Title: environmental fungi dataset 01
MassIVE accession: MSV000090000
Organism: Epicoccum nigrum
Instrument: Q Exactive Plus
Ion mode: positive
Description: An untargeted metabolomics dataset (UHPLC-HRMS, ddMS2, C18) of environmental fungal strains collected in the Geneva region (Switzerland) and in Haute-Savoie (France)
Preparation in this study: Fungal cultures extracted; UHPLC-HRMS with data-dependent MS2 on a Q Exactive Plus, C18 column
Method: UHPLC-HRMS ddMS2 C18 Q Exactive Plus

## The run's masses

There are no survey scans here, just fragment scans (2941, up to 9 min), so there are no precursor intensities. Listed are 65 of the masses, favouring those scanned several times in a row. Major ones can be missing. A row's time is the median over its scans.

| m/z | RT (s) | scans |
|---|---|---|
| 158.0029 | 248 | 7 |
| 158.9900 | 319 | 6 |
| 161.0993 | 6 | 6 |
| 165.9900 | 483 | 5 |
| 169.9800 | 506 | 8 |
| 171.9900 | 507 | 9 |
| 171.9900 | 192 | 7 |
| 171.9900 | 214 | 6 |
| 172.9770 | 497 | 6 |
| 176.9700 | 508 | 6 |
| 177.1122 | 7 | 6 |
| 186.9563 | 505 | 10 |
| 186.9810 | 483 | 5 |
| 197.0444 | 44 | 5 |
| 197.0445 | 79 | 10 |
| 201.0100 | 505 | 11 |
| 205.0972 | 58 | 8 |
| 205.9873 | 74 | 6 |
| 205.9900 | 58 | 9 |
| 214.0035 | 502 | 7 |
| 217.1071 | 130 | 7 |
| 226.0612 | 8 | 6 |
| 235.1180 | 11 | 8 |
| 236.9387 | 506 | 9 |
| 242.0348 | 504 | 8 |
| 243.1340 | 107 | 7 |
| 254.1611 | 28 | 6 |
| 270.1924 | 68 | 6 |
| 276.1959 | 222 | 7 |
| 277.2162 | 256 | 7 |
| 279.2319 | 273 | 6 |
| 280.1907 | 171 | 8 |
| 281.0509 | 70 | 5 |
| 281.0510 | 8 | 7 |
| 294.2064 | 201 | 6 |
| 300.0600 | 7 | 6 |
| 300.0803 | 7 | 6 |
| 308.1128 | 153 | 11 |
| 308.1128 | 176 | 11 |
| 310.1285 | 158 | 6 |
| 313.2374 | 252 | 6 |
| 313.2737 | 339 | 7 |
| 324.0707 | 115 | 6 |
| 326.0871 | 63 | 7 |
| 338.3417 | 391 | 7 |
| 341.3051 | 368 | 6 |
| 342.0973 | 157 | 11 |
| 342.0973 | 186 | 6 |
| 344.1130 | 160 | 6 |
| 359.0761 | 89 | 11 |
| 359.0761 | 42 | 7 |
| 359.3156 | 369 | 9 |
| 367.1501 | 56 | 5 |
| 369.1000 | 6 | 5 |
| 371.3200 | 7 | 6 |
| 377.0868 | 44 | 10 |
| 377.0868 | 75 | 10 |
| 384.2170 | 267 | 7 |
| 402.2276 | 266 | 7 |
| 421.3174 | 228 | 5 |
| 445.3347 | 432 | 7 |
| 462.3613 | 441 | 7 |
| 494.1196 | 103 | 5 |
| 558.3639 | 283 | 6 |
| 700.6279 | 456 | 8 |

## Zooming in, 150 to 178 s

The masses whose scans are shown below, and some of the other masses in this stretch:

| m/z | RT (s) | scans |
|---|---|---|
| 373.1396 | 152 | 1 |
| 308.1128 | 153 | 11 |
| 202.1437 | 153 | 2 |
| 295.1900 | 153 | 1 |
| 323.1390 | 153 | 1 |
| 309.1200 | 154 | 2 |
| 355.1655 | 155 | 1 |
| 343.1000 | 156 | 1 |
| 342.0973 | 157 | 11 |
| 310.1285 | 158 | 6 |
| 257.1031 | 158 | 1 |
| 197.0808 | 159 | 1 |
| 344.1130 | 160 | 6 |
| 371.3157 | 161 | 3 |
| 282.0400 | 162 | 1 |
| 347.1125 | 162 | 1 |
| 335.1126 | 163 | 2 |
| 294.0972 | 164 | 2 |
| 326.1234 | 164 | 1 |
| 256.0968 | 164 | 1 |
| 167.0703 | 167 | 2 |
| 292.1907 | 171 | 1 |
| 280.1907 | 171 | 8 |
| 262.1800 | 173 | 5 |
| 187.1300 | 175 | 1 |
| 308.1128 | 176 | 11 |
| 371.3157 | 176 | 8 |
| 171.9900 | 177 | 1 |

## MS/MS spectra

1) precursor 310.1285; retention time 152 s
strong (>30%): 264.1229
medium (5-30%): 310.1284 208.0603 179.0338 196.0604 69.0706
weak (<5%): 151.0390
[M+H]+ of C15H19NO6; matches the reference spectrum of CCC(C)C(C(=O)O)N1Cc2c(O)c(O)c(O)c(C)c2C1=O. The spectrum does not separate it from Cc1c(O)c(O)c(O)c2c1CN(C(CC(C)C)C(=O)O)C2=O.
Fragment ions:
  69.0706 C5H9+
  179.0338 C9H7O4+
  196.0604 C9H10NO4+
  208.0603 C10H10NO4+
  264.1229 C14H18NO4+
  310.1284 C15H20NO6+ (precursor)

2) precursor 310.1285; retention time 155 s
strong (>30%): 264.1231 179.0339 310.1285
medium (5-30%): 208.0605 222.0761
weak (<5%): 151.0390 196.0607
Level 2: C15H19NO6 | [M+H]+ | Cc1c(O)c(O)c(O)c2c1CN(C(CC(C)C)C(=O)O)C2=O Ambiguous: Azacoccone F (Cc1c(O)c(O)c(O)c2c1C(=O)N(C(CC(C)C)C(=O)O)C2) fits too.
Fragment ions:
  151.0390 C8H7O3+
  179.0339 C9H7O4+
  196.0607 C9H10NO4+
  208.0605 C10H10NO4+
  222.0761 C11H12NO4+
  264.1231 C14H18NO4+
  310.1285 C15H20NO6+ (precursor)

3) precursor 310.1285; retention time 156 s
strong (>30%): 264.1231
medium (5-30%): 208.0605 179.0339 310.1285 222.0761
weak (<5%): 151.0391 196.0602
Level 2: C15H19NO6 | [M+H]+ | Cc1c(O)c(O)c(O)c2c1CN(C(CC(C)C)C(=O)O)C2=O Ambiguous: Azacoccone F (Cc1c(O)c(O)c(O)c2c1C(=O)N(C(CC(C)C)C(=O)O)C2) fits too.
Fragment ions:
  151.0391 C8H7O3+
  179.0339 C9H7O4+
  196.0602 C9H10NO4+
  208.0605 C10H10NO4+
  222.0761 C11H12NO4+
  264.1231 C14H18NO4+
  310.1285 C15H20NO6+ (precursor)

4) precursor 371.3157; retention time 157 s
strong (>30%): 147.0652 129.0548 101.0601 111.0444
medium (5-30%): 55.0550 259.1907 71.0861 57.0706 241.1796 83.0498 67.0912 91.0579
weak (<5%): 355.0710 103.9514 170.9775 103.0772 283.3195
Putatively Di(2-ethylhexyl) adipate (C22H42O4, [M+H]+): CCCCC(CC)COC(=O)CCCCC(=O)OCC(CC)CCCC Isomers are not excluded.
Fragment ions:
  55.0550 C4H7+
  57.0706 C4H9+
  71.0861 C5H11+
  83.0498 C5H7O+
  101.0601 C5H9O2+
  111.0444 C6H7O2+
  129.0548 C6H9O3+
  147.0652 C6H11O4+
  241.1796 C14H25O3+
  259.1907 C14H27O4+

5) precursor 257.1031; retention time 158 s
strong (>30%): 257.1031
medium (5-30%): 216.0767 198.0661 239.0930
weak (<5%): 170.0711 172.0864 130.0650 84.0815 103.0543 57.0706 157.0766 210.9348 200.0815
No confident match or formula.

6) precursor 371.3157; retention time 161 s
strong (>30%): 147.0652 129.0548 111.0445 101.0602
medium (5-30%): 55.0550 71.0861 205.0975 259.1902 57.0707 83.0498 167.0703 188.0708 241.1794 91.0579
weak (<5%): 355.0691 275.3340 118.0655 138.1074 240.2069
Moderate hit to Di(2-ethylhexyl) adipate, CCCCC(CC)COC(=O)CCCCC(=O)OCC(CC)CCCC; C22H42O4 as [M+H]+. The formula is firmer than the structure.
Fragment ions:
  55.0550 C4H7+
  57.0707 C4H9+
  71.0861 C5H11+
  83.0498 C5H7O+
  101.0602 C5H9O2+
  111.0445 C6H7O2+
  129.0548 C6H9O3+
  147.0652 C6H11O4+
  241.1794 C14H25O3+
  259.1902 C14H27O4+

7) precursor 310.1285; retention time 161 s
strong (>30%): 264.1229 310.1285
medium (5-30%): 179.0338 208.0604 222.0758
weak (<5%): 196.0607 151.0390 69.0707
[M+H]+ of C15H19NO6; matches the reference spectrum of Cc1c(O)c(O)c(O)c2c1CN(C(CC(C)C)C(=O)O)C2=O. The isomer Azacoccone F (Cc1c(O)c(O)c(O)c2c1C(=O)N(C(CC(C)C)C(=O)O)C2) fits about as well.
Fragment ions:
  151.0390 C8H7O3+
  179.0338 C9H7O4+
  196.0607 C9H10NO4+
  208.0604 C10H10NO4+
  222.0758 C11H12NO4+
  264.1229 C14H18NO4+
  310.1285 C15H20NO6+ (precursor)

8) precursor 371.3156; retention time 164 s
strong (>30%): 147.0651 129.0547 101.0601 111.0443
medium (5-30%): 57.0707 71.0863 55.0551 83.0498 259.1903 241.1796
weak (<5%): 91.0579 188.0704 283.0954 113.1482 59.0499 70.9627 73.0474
[M+H]+ of Di(2-ethylhexyl) adipate (C22H42O4); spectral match. CCCCC(CC)COC(=O)CCCCC(=O)OCC(CC)CCCC.
Fragment ions:
  55.0551 C4H7+
  57.0707 C4H9+
  59.0499 C3H7O+
  71.0863 C5H11+
  83.0498 C5H7O+
  101.0601 C5H9O2+
  111.0443 C6H7O2+
  129.0547 C6H9O3+
  147.0651 C6H11O4+
  241.1796 C14H25O3+
  259.1903 C14H27O4+

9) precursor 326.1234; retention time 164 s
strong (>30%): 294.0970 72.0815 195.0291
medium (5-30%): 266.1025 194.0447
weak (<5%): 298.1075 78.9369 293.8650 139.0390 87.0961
Unassigned.

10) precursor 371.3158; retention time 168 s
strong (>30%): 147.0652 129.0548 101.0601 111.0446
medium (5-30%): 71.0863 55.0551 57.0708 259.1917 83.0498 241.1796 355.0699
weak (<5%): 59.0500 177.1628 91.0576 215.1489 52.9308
Neutral formula C22H42O4 ([M+H]+); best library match Di(2-ethylhexyl) adipate, SMILES CCCCC(CC)COC(=O)CCCCC(=O)OCC(CC)CCCC.
Fragment ions:
  55.0551 C4H7+
  57.0708 C4H9+
  59.0500 C3H7O+
  71.0863 C5H11+
  83.0498 C5H7O+
  101.0601 C5H9O2+
  111.0446 C6H7O2+
  129.0548 C6H9O3+
  147.0652 C6H11O4+
  241.1796 C14H25O3+
  259.1917 C14H27O4+

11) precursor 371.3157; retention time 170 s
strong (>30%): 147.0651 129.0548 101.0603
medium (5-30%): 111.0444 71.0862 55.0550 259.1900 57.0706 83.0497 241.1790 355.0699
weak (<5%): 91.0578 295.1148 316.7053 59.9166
C22H42O4, seen as [M+H]+. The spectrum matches Di(2-ethylhexyl) adipate, CCCCC(CC)COC(=O)CCCCC(=O)OCC(CC)CCCC (MSI level 2).
Fragment ions:
  55.0550 C4H7+
  57.0706 C4H9+
  71.0862 C5H11+
  83.0497 C5H7O+
  101.0603 C5H9O2+
  111.0444 C6H7O2+
  129.0548 C6H9O3+
  147.0651 C6H11O4+
  259.1900 C14H27O4+

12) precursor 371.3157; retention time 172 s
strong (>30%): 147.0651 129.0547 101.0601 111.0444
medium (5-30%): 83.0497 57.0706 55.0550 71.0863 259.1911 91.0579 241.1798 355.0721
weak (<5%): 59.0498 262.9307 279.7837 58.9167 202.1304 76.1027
Level 2: Di(2-ethylhexyl) adipate | C22H42O4 | [M+H]+ | CCCCC(CC)COC(=O)CCCCC(=O)OCC(CC)CCCC Regioisomers cannot be ruled out by MS2.
Fragment ions:
  55.0550 C4H7+
  57.0706 C4H9+
  59.0498 C3H7O+
  71.0863 C5H11+
  83.0497 C5H7O+
  101.0601 C5H9O2+
  111.0444 C6H7O2+
  129.0547 C6H9O3+
  147.0651 C6H11O4+
  241.1798 C14H25O3+
  259.1911 C14H27O4+

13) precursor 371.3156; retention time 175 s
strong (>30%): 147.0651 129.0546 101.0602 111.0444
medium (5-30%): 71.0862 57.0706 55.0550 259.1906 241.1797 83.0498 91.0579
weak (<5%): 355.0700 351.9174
[M+H]+ of Di(2-ethylhexyl) adipate (C22H42O4); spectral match. O(CC(CC)CCCC)C(=O)CCCCC(=O)OCC(CC)CCCC A positional isomer or stereoisomer could give the same spectrum.
Fragment ions:
  55.0550 C4H7+
  57.0706 C4H9+
  71.0862 C5H11+
  83.0498 C5H7O+
  101.0602 C5H9O2+
  111.0444 C6H7O2+
  129.0546 C6H9O3+
  147.0651 C6H11O4+
  241.1797 C14H25O3+
  259.1906 C14H27O4+

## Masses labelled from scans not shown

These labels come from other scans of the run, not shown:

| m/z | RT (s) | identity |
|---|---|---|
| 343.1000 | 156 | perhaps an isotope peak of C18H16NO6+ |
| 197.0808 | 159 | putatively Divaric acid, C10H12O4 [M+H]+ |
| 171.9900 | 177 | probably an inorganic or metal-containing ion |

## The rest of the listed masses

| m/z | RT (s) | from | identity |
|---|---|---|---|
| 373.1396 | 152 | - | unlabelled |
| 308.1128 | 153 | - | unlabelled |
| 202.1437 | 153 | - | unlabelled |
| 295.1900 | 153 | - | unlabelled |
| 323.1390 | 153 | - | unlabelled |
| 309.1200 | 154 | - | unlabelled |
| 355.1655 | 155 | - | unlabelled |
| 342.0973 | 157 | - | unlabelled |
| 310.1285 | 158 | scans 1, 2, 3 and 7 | putatively CCC(C)C(C(=O)O)N1Cc2c(O)c(O)c(O)c(C)c2C1=O or an isomer, C15H19NO6 [M+H]+ |
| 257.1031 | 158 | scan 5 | unlabelled |
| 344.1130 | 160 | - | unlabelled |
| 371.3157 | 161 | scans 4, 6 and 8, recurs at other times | putatively Di(2-ethylhexyl) adipate, C22H42O4 [M+H]+, usually a lab contaminant (perhaps background, or a peak's tail) |
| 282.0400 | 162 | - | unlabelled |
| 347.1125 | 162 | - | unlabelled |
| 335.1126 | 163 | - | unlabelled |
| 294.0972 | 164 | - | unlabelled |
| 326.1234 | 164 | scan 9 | unlabelled |
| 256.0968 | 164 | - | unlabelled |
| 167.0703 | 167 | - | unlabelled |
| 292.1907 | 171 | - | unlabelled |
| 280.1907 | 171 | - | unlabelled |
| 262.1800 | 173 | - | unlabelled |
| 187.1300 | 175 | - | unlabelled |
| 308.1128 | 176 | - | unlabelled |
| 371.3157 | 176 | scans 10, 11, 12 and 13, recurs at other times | putatively Di(2-ethylhexyl) adipate, C22H42O4 [M+H]+, usually a lab contaminant (perhaps background, or a peak's tail) |